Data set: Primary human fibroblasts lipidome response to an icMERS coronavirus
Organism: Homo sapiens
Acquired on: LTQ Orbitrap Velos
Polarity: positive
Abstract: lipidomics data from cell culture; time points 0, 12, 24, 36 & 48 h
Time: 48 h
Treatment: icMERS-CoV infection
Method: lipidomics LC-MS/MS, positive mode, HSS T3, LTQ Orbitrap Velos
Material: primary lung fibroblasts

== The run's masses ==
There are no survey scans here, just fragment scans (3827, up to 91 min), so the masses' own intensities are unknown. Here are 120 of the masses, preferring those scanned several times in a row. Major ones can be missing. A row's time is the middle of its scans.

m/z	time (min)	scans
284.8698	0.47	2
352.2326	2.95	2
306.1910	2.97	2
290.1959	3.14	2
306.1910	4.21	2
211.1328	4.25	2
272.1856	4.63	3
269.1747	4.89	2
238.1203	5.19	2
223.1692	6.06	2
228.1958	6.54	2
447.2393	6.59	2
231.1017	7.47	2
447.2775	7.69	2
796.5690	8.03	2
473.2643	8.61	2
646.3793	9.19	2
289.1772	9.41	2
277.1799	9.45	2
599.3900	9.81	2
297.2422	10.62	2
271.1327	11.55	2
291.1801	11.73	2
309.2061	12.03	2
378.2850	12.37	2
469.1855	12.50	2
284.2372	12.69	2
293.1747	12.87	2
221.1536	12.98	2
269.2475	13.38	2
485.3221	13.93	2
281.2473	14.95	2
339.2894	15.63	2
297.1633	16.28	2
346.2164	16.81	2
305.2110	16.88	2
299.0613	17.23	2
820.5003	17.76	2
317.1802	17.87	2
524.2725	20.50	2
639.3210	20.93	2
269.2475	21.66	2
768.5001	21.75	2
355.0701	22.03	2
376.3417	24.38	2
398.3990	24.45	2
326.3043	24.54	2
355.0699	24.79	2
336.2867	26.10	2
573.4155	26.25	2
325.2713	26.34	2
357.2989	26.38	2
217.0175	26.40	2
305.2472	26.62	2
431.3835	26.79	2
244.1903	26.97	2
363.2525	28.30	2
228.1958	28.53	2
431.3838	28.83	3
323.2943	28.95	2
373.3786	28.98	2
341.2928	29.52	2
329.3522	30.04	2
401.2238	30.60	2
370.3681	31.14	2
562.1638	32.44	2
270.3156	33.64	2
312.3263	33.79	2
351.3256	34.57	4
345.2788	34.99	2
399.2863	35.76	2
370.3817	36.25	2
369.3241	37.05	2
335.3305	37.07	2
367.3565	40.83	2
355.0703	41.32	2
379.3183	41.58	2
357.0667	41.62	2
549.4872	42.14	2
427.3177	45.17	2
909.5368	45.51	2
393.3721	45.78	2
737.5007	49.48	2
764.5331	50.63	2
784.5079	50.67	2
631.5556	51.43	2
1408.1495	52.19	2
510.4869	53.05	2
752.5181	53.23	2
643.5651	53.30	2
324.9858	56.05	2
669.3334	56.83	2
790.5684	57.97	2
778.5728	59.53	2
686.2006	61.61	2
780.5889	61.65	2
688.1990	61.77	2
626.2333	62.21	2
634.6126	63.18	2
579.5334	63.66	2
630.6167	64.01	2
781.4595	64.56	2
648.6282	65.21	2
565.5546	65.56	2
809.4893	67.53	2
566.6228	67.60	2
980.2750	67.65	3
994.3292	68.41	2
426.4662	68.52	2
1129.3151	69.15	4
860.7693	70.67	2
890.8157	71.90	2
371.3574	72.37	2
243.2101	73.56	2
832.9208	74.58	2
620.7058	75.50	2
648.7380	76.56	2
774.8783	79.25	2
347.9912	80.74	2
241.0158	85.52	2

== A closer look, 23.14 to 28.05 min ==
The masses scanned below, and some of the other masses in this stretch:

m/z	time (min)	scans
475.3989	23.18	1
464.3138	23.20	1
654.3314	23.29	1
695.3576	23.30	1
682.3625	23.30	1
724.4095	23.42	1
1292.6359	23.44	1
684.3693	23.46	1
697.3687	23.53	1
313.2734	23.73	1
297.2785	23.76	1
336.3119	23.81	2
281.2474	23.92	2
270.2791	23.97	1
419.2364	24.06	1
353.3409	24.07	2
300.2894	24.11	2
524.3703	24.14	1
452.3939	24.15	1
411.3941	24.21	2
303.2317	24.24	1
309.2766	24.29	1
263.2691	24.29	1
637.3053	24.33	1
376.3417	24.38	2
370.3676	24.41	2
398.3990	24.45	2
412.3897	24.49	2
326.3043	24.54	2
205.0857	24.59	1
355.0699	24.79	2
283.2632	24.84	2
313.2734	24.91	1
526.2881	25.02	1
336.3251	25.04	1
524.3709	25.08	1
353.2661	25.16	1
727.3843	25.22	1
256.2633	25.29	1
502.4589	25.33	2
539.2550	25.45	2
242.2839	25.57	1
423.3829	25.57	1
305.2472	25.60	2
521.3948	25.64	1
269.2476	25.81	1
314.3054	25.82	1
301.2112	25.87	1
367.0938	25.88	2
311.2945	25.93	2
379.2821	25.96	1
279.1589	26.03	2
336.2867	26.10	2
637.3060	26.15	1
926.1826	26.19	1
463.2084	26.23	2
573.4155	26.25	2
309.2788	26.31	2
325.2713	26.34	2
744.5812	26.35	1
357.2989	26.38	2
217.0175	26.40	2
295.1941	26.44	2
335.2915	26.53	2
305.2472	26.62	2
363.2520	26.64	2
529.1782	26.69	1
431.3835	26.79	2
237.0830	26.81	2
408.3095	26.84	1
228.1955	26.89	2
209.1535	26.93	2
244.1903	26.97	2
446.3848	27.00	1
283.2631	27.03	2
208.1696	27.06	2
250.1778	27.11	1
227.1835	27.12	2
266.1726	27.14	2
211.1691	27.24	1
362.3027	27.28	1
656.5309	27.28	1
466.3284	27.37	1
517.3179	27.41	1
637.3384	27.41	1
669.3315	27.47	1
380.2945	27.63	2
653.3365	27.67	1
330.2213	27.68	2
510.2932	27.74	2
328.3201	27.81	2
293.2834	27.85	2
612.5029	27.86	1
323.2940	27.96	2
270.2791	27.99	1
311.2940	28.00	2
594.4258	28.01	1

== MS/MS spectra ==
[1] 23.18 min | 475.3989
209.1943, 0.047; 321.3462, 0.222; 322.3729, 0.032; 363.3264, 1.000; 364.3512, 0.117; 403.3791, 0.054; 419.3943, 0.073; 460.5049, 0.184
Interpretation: Tentative formulas, best first: C27H55O6+ 0.31.

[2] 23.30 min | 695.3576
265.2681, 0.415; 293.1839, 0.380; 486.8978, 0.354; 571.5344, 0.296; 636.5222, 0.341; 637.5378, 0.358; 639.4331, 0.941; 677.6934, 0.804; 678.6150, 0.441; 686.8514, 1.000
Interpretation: Best ion formula, uncertain: C35H57N2O8P2+. This ion alone may not settle the call. Some main peaks are unassigned, so the spectrum may be mixed.

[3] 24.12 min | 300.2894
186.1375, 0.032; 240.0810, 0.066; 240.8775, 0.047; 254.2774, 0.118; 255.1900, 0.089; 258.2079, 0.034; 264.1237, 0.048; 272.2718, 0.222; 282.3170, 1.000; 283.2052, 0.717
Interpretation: Best ion formula, uncertain: C18H38NO2+. Some main peaks are unassigned, so the spectrum may be mixed.

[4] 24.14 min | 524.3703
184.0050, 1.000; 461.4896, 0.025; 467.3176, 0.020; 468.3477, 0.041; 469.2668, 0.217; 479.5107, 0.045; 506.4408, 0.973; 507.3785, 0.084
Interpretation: Composition C26H55NO7P+; not identified further. This scan alone may not settle the call. Some main peaks are unassigned, so the spectrum may be mixed.

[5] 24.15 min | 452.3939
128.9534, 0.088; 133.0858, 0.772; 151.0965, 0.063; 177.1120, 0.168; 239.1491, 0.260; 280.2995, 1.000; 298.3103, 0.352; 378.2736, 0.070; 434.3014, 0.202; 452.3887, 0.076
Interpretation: Best ion formula, uncertain: C24H54NO6+.

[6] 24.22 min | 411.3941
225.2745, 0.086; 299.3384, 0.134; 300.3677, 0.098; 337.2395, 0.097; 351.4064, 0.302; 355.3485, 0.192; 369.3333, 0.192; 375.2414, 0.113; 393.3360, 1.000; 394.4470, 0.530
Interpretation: Best ion formula, uncertain: C25H51N2O2+. This scan alone may not settle the call. Some main peaks are unassigned, so the spectrum may be mixed.

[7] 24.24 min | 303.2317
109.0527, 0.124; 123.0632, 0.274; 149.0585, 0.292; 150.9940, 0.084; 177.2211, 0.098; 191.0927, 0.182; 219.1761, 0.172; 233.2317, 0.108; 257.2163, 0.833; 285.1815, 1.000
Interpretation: Composition C20H31O2+; not identified further. This scan alone may not settle the call. Some main peaks are unassigned, so the spectrum may be mixed.

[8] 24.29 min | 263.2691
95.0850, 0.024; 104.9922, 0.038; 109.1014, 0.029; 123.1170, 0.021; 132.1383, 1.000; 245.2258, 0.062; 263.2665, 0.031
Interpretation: Best ion formula, uncertain: C14H35N2O2+.
Fragment ions: 263.2665: C14H35N2O2+ precursor | 132.1383: C7H18NO+

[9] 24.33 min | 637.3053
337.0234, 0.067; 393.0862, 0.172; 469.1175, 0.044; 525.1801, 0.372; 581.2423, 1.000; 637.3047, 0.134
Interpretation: Tentative formulas, best first: C29H49O15+ 0.88. Top candidate: [M+H]+ of C29H48O15. If C29H49O15+: fragments: 581.2423 C25H41O15+, 525.1801 C21H33O15+, 469.1175 C17H25O15+, 393.0862 C11H21O15+. Precursor loses C4H8 to 581.2423.

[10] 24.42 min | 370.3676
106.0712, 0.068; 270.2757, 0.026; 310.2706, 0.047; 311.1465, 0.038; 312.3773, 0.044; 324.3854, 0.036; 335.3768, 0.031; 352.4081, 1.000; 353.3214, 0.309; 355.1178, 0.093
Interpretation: Best ion formula, uncertain: C23H48NO2+. Some main peaks are unassigned, so the spectrum may be mixed.

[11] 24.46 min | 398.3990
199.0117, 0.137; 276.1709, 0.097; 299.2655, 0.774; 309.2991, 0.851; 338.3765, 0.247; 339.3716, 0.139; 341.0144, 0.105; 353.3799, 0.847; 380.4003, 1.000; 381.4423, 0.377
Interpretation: Best ion formula, uncertain: C25H52NO2+. Some main peaks are unassigned, so the spectrum may be mixed.

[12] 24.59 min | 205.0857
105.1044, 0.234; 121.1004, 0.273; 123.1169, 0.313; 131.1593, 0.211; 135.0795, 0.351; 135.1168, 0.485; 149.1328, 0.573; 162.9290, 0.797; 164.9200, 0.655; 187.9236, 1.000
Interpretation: Best ion formula, uncertain: C12H13O3+. This spectrum alone may not be enough to confirm it.

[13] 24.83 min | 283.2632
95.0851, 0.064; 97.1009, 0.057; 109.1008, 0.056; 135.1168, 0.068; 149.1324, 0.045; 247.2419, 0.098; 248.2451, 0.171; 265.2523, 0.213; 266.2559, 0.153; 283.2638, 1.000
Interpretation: C18H35O2+; most likely C18H34O2 as [M+H]+. No structure assigned.
Fragment ions: 283.2638: C18H35O2+ precursor | 265.2523: C18H33O+ (H2O lost) | 247.2419: C18H31+ (2 H2O lost) | 149.1324: C11H17+ | 135.1168: C10H15+ | 109.1008: C8H13+ | 97.1009: C7H13+ | 95.0851: C7H11+

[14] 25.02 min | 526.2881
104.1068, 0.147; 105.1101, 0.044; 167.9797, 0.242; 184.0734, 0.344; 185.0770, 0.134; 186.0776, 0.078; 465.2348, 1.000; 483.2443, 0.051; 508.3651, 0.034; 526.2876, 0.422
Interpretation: Tentative formulas, best first: C27H41N3NaO6+ 0.10. Fragments with one fitting formula: 104.1068 C5H14NO+.

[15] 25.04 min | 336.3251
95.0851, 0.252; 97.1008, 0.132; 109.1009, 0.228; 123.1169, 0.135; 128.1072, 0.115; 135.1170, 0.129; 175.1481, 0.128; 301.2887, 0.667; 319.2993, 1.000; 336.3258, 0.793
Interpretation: Composition C22H42NO+; not identified further.
Fragment ions: 336.3258: C22H42NO+ precursor | 319.2993: C22H39O+ (NH3 lost) | 301.2887: C22H37+ (H2O + NH3 lost) | 175.1481: C13H19+ | 135.1170: C10H15+ | 128.1072: C7H14NO+ | 123.1169: C9H15+ | 109.1009: C8H13+ | 97.1008: C7H13+ | 95.0851: C7H11+

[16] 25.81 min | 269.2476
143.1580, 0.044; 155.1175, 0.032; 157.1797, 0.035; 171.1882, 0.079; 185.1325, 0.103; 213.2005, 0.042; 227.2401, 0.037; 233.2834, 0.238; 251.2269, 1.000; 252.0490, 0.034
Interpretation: Best ion formula, uncertain: C17H33O2+. This scan alone may not settle the call. Some main peaks are unassigned, so the spectrum may be mixed.

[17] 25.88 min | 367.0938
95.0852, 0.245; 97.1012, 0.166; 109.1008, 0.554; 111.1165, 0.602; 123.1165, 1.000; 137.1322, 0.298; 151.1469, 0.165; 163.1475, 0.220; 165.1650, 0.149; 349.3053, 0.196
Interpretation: Tentative formulas, best first: C17H20O7P+ 0.40; C18H20ClO6+ 0.08. Fragments with one fitting formula: 163.1475 C12H19+, 137.1322 C10H17+, 123.1165 C9H15+, 111.1165 C8H15+, 109.1008 C8H13+, 97.1012 C7H13+, 95.0852 C7H11+.

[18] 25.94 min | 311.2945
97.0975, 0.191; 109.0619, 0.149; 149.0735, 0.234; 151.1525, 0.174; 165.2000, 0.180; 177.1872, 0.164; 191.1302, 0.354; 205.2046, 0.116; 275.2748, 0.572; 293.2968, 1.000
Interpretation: Best ion formula, uncertain: C20H39O2+. This scan alone may not settle the call. Some main peaks are unassigned, so the spectrum may be mixed.

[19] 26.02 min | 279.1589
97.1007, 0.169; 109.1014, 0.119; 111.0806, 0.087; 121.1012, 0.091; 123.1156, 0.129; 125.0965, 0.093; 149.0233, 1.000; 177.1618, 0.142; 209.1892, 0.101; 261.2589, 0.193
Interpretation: C16H23O4+; most likely C16H22O4 as [M+H]+. No structure assigned. Likely class: Benzene and substituted derivatives.
Structure candidates for C16H22O4 [M+H]+, most likely first: Dibutyl phthalate, CCCCOC(=O)c1ccccc1C(=O)OCCCC, p=0.16 | Octyl hydrogen phthalate, CCCCCCCCOC(=O)c1ccccc1C(=O)O, p=0.03 | something else, p=0.81
Fragment ions: 149.0233: C8H5O3+ | 125.0965: C8H13O+ | 121.1012: C9H13+ | 111.0806: C7H11O+ | 109.1014: C8H13+ | 97.1007: C7H13+

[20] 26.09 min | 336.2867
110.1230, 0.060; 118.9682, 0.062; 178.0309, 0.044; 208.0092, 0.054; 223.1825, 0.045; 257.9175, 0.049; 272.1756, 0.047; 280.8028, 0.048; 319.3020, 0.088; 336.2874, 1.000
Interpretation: Best ion formula, uncertain: C19H39NNaO2+. This ion alone may not settle the call.

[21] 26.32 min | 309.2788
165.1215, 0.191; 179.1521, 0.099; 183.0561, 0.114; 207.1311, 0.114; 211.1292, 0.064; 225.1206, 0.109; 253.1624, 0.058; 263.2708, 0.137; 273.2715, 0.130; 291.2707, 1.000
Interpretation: Best ion formula, uncertain: C20H37O2+.

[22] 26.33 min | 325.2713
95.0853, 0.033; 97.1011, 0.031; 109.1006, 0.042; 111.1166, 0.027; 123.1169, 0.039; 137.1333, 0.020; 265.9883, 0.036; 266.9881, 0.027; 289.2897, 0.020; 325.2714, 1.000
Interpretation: Fragments with one fitting formula: 123.1169 C9H15+, 111.1166 C8H15+, 109.1006 C8H13+, 97.1011 C7H13+, 95.0853 C7H11+.

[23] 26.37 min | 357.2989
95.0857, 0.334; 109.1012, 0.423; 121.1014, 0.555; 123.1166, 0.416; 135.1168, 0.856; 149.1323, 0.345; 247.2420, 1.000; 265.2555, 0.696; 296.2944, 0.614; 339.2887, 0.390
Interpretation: C21H41O4+; most likely C21H40O4 as [M+H]+. No structure assigned.
Fragment ions: 339.2887: C21H39O3+ (H2O lost) | 247.2420: C18H31+ | 149.1323: C11H17+ | 135.1168: C10H15+ | 123.1166: C9H15+ | 121.1014: C9H13+ | 109.1012: C8H13+ | 95.0857: C7H11+

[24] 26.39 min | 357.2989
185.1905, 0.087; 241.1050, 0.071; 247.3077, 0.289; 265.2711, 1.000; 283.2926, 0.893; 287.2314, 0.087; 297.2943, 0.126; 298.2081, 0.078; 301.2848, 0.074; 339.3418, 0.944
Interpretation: Composition C21H41O4+; not identified further. This scan alone may not settle the call. Some main peaks are unassigned, so the spectrum may be mixed.

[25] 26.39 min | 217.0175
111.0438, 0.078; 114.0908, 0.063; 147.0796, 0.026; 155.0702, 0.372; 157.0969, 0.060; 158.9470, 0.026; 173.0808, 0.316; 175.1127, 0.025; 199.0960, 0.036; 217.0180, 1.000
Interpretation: Unassigned.

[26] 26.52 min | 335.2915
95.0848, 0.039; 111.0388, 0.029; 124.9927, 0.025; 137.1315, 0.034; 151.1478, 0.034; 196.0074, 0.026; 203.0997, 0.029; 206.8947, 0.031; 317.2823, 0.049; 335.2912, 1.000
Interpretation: C20H40NaO2+; most likely C20H40O2 as [M+Na]+. No structure assigned.
Fragment ions: 335.2912: C20H40NaO2+ precursor | 317.2823: C20H38NaO+ (H2O lost) | 151.1478: C11H19+ | 137.1315: C10H17+ | 95.0848: C7H11+

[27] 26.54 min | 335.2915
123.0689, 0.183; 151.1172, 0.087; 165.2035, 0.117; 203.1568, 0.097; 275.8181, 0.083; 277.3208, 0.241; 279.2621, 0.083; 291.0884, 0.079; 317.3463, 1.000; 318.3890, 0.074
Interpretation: Best ion formula, uncertain: C20H40NaO2+. This scan alone may not settle the call. Some main peaks are unassigned, so the spectrum may be mixed.

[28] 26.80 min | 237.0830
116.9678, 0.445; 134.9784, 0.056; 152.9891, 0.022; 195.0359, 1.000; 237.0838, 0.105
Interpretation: Reads as inorganic or metal-containing ion.

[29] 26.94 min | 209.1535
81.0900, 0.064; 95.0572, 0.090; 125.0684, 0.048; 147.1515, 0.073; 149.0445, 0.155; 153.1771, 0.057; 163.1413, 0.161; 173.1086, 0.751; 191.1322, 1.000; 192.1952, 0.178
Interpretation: Composition C13H21O2+; not identified further. This scan alone may not settle the call. Some main peaks are unassigned, so the spectrum may be mixed.

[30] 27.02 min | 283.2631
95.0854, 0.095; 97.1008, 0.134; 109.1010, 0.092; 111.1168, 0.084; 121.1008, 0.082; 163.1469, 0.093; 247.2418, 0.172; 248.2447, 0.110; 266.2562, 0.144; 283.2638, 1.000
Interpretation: C18H35O2+; most likely C18H34O2 as [M+H]+. No structure assigned.
Fragment ions: 283.2638: C18H35O2+ precursor | 247.2418: C18H31+ (2 H2O lost) | 121.1008: C9H13+ | 111.1168: C8H15+ | 109.1010: C8H13+ | 97.1008: C7H13+ | 95.0854: C7H11+

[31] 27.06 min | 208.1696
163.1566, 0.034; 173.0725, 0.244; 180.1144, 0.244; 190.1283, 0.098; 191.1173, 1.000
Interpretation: Best ion formula, uncertain: C13H22NO+. This scan alone may not settle the call. Some main peaks are unassigned, so the spectrum may be mixed.

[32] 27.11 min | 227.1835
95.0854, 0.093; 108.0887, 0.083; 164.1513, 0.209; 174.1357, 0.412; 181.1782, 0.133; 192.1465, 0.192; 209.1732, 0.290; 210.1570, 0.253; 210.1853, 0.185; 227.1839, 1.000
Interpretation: Composition C13H24NO2+; not identified further. The selected precursor is its M+1 isotope peak.

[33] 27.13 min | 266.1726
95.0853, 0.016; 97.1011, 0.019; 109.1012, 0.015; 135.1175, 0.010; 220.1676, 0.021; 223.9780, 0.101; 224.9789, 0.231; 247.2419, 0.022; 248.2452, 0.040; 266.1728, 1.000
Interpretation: Best ion formula, uncertain: C13H25NNaO3+. This ion alone may not settle the call.

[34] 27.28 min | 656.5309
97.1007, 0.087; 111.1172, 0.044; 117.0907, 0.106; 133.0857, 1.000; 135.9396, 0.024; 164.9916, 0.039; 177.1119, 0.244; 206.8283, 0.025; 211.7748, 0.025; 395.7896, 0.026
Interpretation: Tentatively CCCCCCCCCCCCCCCCOCCOCCOCCOCCOCCOCCOCCOCCOCCO or a related isomer (C34H70O10, [M+NH4]+). Likely class: Organooxygen compounds.
Structure candidates for C34H70O10 [M+NH4]+, most likely first: CCCCCCCCCCCCCCCCOCCOCCOCCOCCOCCOCCOCCOCCOCCO, p=0.37 | something else, p=0.63
Fragment ions: 117.0907: C6H13O2+ | 111.1172: C8H15+ | 97.1007: C7H13+

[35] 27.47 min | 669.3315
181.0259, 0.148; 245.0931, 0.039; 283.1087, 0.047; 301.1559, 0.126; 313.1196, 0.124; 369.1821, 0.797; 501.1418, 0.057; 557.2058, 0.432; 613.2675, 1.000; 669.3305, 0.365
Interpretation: Tentative formulas, best first: C41H46N2NaO5+ 0.14. Precursor loses C4H8 to 613.2675.

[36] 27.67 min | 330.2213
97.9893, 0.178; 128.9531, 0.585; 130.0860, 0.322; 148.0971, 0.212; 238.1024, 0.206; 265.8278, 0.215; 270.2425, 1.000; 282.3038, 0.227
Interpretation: Best ion formula, uncertain: C24H28N+.

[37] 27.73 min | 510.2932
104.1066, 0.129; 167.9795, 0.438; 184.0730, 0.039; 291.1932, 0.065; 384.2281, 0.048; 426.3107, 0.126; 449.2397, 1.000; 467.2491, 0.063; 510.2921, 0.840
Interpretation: Tentative formulas, best first: C27H41N3NaO5+ 0.08. Fragments with one fitting formula: 104.1066 C5H14NO+.

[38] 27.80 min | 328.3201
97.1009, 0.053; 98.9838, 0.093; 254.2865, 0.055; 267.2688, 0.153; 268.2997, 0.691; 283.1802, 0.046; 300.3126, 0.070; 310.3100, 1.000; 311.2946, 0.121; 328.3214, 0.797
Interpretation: C20H42NO2+; most likely C20H41NO2 as [M+H]+. No structure assigned.
Structure candidates for C20H41NO2 [M+H]+, most likely first: N-[(2S,3R)-3-hydroxyoctadecan-2-yl]acetamide, CCCCCCCCCCCCCCCC(O)C(C)NC(C)=O, p=0.10 | N-(18-hydroxyoctadecyl)acetamide, CC(=O)NCCCCCCCCCCCCCCCCCCO, p=0.07 | NAE 18:0, CCCCCCCCCCCCCCCCCC(=O)NCCO, p=0.04 | something else, p=0.79
Fragment ions: 328.3214: C20H42NO2+ precursor | 311.2946: C20H39O2+ (NH3 lost) | 310.3100: C20H40NO+ (H2O lost) | 268.2997: C18H38N+ (C2H4O2 lost) | 267.2688: C18H35O+ (C2H7NO lost) | 97.1009: C7H13+

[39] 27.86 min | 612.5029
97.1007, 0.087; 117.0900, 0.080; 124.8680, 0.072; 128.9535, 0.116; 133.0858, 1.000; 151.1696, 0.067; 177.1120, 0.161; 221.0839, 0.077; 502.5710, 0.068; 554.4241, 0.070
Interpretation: Tentatively CCCCCCCCCCCCCCCCOCCOCCOCCOCCOCCOCCOCCOCCO or a related isomer (C32H66O9, [M+NH4]+). This scan alone may not settle the call.
Structure candidates for C32H66O9 [M+NH4]+, most likely first: CCCCCCCCCCCCCCCCOCCOCCOCCOCCOCCOCCOCCOCCO, p=0.32 | CCCCCCCCOCCOCCOCCOCCOCCOCCOCCOCCOCCCCCCCC, p=0.04 | something else, p=0.64
Fragment ions: 554.4241: C28H60NO9+ (C4H10 lost) | 117.0900: C6H13O2+ | 97.1007: C7H13+

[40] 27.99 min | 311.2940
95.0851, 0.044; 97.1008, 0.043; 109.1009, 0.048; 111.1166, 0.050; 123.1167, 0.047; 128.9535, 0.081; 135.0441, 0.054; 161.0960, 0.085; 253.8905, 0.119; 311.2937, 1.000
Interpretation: C20H39O2+; most likely C20H38O2 as [M+H]+. No structure assigned.
Fragment ions: 311.2937: C20H39O2+ precursor | 123.1167: C9H15+ | 111.1166: C8H15+ | 109.1009: C8H13+ | 97.1008: C7H13+ | 95.0851: C7H11+

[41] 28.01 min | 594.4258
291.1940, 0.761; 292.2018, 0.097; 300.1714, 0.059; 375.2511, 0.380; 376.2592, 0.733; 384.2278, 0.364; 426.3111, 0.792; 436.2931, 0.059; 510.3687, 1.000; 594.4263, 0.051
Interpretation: Tentative formulas, best first: C36H56N3O4+ 0.22.

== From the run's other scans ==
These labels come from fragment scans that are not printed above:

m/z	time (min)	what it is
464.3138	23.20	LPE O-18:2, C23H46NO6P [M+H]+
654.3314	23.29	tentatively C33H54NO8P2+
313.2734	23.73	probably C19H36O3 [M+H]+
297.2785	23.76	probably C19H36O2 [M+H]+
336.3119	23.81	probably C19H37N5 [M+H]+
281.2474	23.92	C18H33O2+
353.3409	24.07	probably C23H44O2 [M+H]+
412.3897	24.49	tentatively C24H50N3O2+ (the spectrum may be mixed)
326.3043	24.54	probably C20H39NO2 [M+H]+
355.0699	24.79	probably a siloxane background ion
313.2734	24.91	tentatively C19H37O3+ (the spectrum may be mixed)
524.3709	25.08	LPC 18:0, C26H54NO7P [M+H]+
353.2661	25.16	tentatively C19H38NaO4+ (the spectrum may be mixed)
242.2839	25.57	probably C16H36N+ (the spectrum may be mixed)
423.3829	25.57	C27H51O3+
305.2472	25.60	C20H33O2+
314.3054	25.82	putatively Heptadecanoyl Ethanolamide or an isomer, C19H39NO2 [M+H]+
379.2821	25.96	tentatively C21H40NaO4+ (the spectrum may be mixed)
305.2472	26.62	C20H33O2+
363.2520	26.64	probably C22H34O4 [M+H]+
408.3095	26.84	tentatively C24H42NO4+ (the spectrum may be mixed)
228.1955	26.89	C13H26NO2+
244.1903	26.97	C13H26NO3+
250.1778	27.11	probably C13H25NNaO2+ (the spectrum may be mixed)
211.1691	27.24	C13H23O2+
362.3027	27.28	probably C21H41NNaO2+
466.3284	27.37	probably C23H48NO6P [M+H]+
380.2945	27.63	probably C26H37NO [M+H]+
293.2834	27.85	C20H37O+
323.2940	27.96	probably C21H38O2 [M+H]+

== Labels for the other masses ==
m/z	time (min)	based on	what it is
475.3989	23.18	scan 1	not assigned
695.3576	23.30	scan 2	tentatively C35H57N2O8P2+ (the spectrum may be mixed)
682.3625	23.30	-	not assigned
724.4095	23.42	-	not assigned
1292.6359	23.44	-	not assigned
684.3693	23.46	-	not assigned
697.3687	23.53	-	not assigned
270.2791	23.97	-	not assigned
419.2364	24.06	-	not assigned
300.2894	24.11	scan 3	tentatively C18H38NO2+ (the spectrum may be mixed)
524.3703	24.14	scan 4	probably C26H55NO7P+ (the spectrum may be mixed)
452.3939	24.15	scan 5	tentatively C24H54NO6+
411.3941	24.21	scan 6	tentatively C25H51N2O2+ (the spectrum may be mixed)
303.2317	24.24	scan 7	probably C20H31O2+ (the spectrum may be mixed)
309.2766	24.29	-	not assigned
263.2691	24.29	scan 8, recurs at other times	tentatively C14H35N2O2+ (perhaps background, or a peak's tail)
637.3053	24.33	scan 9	not assigned
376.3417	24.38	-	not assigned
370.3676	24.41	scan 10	tentatively C23H48NO2+ (the spectrum may be mixed)
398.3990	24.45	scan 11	tentatively C25H52NO2+ (the spectrum may be mixed)
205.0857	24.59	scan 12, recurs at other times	tentatively C12H13O3+ (perhaps background, or a peak's tail)
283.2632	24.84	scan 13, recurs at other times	probably C18H34O2 [M+H]+ (perhaps background, or a peak's tail)
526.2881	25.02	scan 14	not assigned
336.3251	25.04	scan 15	C22H42NO+
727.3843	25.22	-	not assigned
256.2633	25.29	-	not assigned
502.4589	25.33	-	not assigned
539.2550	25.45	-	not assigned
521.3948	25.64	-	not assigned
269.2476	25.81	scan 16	tentatively C17H33O2+ (the spectrum may be mixed)
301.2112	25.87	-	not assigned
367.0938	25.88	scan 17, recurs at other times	not assigned (perhaps background, or a peak's tail)
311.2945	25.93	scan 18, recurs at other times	tentatively C20H39O2+ (the spectrum may be mixed) (perhaps background, or a peak's tail)
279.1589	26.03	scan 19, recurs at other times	probably C16H22O4 [M+H]+ (perhaps background, or a peak's tail)
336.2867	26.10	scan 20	tentatively C19H39NNaO2+
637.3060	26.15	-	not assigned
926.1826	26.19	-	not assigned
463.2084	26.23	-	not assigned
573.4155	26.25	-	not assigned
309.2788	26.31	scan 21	tentatively C20H37O2+
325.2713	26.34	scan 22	not assigned
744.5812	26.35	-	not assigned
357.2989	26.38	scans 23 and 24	probably C21H40O4 [M+H]+
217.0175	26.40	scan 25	not assigned
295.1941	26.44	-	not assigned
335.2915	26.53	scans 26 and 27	probably C20H40O2 [M+Na]+
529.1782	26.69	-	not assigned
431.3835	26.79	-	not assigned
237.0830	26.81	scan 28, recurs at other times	probably an inorganic or metal-containing ion (perhaps background, or a peak's tail)
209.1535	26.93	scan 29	probably C13H21O2+ (the spectrum may be mixed)
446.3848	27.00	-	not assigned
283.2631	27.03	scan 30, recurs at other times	probably C18H34O2 [M+H]+ (perhaps background, or a peak's tail)
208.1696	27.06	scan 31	tentatively C13H22NO+ (the spectrum may be mixed)
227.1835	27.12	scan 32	perhaps an isotope peak of C13H24NO2+
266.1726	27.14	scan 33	tentatively C13H25NNaO3+
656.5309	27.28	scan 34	tentatively CCCCCCCCCCCCCCCCOCCOCCOCCOCCOCCOCCOCCOCCOCCO or an isomer, C34H70O10 [M+NH4]+, usually a lab contaminant
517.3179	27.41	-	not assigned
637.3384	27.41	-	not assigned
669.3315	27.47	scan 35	not assigned
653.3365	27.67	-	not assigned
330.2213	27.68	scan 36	tentatively C24H28N+
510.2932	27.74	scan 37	not assigned
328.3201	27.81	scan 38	probably C20H41NO2 [M+H]+
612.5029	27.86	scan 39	tentatively CCCCCCCCCCCCCCCCOCCOCCOCCOCCOCCOCCOCCOCCO or an isomer, C32H66O9 [M+NH4]+, usually a lab contaminant
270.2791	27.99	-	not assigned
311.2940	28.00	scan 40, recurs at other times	probably C20H38O2 [M+H]+ (perhaps background, or a peak's tail)
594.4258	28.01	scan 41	not assigned